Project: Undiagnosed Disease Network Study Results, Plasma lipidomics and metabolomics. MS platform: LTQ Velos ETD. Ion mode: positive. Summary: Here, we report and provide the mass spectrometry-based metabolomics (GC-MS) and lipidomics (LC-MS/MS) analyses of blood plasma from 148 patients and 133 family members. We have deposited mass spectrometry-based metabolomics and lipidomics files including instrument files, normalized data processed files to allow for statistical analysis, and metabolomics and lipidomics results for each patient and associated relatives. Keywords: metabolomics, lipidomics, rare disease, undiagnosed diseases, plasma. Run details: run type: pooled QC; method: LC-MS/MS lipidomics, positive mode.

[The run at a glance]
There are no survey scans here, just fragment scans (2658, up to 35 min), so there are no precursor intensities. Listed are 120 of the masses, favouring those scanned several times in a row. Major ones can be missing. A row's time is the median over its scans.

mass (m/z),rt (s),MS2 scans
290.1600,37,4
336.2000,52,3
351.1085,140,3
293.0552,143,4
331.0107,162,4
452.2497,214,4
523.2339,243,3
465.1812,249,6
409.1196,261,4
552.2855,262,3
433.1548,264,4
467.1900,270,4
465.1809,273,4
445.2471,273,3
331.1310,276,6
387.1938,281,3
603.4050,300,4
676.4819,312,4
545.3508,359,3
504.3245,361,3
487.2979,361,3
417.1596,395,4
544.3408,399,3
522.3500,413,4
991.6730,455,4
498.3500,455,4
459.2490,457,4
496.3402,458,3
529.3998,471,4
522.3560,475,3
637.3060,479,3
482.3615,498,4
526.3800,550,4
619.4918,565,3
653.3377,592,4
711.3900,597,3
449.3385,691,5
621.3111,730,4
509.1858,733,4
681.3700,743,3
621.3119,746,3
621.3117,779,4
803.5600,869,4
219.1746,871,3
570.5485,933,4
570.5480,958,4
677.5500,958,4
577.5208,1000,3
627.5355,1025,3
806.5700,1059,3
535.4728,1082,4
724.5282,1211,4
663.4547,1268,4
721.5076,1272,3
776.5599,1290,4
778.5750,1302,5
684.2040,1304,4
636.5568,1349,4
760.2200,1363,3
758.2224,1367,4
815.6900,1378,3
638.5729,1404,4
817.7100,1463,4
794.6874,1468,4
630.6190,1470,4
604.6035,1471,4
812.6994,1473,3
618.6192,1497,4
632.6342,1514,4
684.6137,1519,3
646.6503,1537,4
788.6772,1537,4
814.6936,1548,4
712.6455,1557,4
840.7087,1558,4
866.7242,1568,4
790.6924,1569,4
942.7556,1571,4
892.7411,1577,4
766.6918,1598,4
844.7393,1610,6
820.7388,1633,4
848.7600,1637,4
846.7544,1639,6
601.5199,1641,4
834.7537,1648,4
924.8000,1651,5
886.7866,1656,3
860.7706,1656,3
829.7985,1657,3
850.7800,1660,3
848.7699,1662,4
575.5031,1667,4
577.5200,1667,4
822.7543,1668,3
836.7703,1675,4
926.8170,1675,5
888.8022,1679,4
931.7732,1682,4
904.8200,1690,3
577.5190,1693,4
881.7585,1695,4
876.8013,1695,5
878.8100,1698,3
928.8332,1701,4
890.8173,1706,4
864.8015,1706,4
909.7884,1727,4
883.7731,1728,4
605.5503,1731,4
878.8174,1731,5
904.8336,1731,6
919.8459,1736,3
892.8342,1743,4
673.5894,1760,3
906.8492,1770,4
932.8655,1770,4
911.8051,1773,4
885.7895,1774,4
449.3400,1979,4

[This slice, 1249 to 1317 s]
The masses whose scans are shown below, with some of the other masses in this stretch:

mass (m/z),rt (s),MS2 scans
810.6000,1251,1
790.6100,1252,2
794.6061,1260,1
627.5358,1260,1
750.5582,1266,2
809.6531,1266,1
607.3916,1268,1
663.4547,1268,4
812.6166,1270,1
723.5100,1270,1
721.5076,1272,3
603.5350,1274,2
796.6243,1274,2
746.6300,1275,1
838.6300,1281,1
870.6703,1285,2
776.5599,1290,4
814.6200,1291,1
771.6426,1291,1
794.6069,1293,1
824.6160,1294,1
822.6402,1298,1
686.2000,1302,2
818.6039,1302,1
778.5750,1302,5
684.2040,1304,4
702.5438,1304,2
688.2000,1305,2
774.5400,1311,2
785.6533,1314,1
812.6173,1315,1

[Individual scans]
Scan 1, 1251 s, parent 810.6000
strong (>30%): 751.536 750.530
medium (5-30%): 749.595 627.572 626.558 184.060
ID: Ion formula probably C46H85NO8P+. This scan alone may not settle the call. Some main peaks are unassigned, so the spectrum may be mixed.

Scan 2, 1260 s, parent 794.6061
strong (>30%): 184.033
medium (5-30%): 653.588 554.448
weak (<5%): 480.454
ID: Ion formula probably C46H85NO7P+.

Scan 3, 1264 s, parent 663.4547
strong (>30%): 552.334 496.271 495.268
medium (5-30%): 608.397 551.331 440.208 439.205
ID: Likely Tris(2,4-di-tert-butylphenyl)phosphate, CC(C)(C)c1ccc(OP(=O)(Oc2ccc(C(C)(C)C)cc2C(C)(C)C)Oc2ccc(C(C)(C)C)cc2C(C)(C)C)c(C(C)(C)C)c1 (C42H63O4P, [M+H]+).

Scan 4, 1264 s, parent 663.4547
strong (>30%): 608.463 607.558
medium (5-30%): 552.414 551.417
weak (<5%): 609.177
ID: Composition C42H64O4P+; not identified further. This scan alone may not settle the call. Some main peaks are unassigned, so the spectrum may be mixed.

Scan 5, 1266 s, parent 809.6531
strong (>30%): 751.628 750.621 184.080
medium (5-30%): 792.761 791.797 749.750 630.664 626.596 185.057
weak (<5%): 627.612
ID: Ion formula probably C47H90N2O6P+. This scan alone may not settle the call.

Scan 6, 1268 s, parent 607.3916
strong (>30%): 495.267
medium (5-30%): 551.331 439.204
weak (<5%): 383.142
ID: C38H56O4P+; most likely C38H55O4P as [M+H]+. No structure assigned. (p = 0.88). Class: Organic phosphoric acids and derivatives.
Possible structures for C38H55O4P [M+H]+ (probability):
- CC(C)(C)c1ccc(OP(=O)(Oc2ccc(C(C)(C)C)cc2C(C)(C)C)Oc2ccc(C(C)(C)C)cc2C(C)(C)C)cc1 (in silico): 0.16
- (2-tert-butylphenyl) bis(2,4-ditert-butylphenyl) phosphate, CC(C)(C)c1ccc(OP(=O)(Oc2ccccc2C(C)(C)C)Oc2ccc(C(C)(C)C)cc2C(C)(C)C)c(C(C)(C)C)c1: 0.04
- other: 0.80

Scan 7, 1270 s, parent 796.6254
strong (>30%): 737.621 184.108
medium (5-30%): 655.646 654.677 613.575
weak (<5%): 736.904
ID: Ion formula probably C46H87NO7P+. This scan alone may not settle the call.

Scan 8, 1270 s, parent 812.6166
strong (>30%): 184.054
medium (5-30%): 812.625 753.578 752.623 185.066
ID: Ion formula probably C46H87NO8P+. This scan alone may not settle the call. Some main peaks are unassigned, so the spectrum may be mixed.

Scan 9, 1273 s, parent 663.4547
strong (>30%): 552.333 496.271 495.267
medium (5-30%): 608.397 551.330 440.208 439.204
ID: Likely Tris(2,4-di-tert-butylphenyl)phosphate, CC(C)(C)c1ccc(OP(=O)(Oc2ccc(C(C)(C)C)cc2C(C)(C)C)Oc2ccc(C(C)(C)C)cc2C(C)(C)C)c(C(C)(C)C)c1 (C42H63O4P, [M+H]+).

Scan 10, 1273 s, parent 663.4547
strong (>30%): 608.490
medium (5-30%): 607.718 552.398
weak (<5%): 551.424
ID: Composition C42H64O4P+; not identified further. This scan alone may not settle the call. Some main peaks are unassigned, so the spectrum may be mixed.

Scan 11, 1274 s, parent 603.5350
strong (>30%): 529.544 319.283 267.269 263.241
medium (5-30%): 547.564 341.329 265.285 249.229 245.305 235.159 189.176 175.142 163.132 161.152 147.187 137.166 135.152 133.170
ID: Ion formula probably C39H71O4+.

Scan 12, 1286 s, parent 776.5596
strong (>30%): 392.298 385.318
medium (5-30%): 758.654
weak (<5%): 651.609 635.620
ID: Ion formula probably C45H79NO7P+. This scan alone may not settle the call.

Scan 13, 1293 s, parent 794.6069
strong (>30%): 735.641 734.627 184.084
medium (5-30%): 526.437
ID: Ion formula probably C46H85NO7P+. This scan alone may not settle the call. Some main peaks are unassigned, so the spectrum may be mixed.

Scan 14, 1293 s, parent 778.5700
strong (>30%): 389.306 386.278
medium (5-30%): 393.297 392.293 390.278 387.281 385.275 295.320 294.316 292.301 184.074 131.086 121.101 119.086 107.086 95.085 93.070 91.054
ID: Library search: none. No formula scored well. Fragments with one fitting formula: 121.101 C9H13+, 119.086 C9H11+, 95.085 C7H11+, 93.070 C7H9+, 91.054 C7H7+.

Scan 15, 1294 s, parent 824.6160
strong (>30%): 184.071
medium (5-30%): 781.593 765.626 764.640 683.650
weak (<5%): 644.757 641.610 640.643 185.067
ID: Ion formula probably C47H87NO8P+.

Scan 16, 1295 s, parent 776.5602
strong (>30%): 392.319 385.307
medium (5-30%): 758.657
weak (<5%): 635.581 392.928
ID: Composition C45H79NO7P+; not identified further. This scan alone may not settle the call.

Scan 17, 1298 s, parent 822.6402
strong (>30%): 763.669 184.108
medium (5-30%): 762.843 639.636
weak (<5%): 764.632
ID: Ion formula probably C48H89NO7P+. This scan alone may not settle the call.

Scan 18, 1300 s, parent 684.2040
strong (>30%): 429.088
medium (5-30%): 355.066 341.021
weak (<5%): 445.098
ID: Reads as siloxane background ion. This scan alone may not settle the call. (p = 0.93)

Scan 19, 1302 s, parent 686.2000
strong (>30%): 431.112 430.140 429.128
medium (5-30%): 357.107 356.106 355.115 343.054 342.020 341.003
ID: Reads as siloxane background ion. This scan alone may not settle the call. (p = 0.93)

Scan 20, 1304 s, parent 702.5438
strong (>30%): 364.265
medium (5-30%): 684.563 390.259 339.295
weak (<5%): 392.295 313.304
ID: Ion formula probably C39H77NO7P+. (p = 0.83) Class: Glycerophospholipids. This scan alone may not settle the call.

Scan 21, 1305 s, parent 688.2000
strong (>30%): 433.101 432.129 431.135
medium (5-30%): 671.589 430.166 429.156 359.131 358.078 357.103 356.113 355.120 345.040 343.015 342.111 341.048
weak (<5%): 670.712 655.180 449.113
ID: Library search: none. Ranked ion formulas (unconfirmed): C34H35NNaO13+ 0.13.

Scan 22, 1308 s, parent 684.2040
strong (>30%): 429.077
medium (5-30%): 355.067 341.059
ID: Reads as siloxane background ion. This scan alone may not settle the call. (p = 0.93)

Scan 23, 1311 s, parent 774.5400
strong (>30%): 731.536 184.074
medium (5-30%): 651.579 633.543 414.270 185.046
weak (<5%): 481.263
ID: Tentatively the lipid LPE 38:5 (C43H78NO7P, [M+Na]+). This scan alone may not settle the call. (p = 0.70)

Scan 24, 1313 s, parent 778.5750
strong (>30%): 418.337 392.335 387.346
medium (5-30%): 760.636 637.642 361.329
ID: Composition C45H81NO7P+; not identified further. This scan alone may not settle the call.

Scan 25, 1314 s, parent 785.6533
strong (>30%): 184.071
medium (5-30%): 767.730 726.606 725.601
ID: Ion formula probably C45H90N2O6P+. This scan alone may not settle the call.

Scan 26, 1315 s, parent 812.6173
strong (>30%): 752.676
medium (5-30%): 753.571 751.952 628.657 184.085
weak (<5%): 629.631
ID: Ion formula probably C46H87NO8P+. This scan alone may not settle the call. Some main peaks are unassigned, so the spectrum may be mixed.

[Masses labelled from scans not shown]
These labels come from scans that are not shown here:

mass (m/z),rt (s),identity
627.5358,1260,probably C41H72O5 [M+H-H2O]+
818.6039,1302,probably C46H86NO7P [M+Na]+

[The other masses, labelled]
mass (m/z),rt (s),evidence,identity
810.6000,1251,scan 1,tentatively C46H85NO8P+ (the spectrum may be mixed)
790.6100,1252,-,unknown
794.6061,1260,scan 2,tentatively C46H85NO7P+
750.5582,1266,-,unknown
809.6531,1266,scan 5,tentatively C47H90N2O6P+
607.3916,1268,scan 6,probably C38H55O4P [M+H]+
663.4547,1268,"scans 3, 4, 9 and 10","likely Tris(2,4-di-tert-butylphenyl)phosphate, C42H63O4P [M+H]+, usually a lab contaminant"
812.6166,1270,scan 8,tentatively C46H87NO8P+ (the spectrum may be mixed)
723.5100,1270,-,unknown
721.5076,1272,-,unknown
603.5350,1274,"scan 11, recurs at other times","tentatively C39H71O4+ (perhaps background, or a peak's tail)"
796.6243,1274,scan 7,tentatively C46H87NO7P+
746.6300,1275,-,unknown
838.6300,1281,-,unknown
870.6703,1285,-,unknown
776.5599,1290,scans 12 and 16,tentatively C45H79NO7P+
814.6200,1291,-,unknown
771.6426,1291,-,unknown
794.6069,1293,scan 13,tentatively C46H85NO7P+ (the spectrum may be mixed)
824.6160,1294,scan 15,tentatively C47H87NO8P+
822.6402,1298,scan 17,tentatively C48H89NO7P+
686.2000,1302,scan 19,probably a siloxane background ion
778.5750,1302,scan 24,probably C45H81NO7P+
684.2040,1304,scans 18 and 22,probably a siloxane background ion
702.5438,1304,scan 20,tentatively C39H77NO7P+
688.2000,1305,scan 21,unknown
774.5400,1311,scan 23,"tentatively LPE 38:5, C43H78NO7P [M+Na]+"
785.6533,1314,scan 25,tentatively C45H90N2O6P+
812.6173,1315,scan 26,tentatively C46H87NO8P+ (the spectrum may be mixed)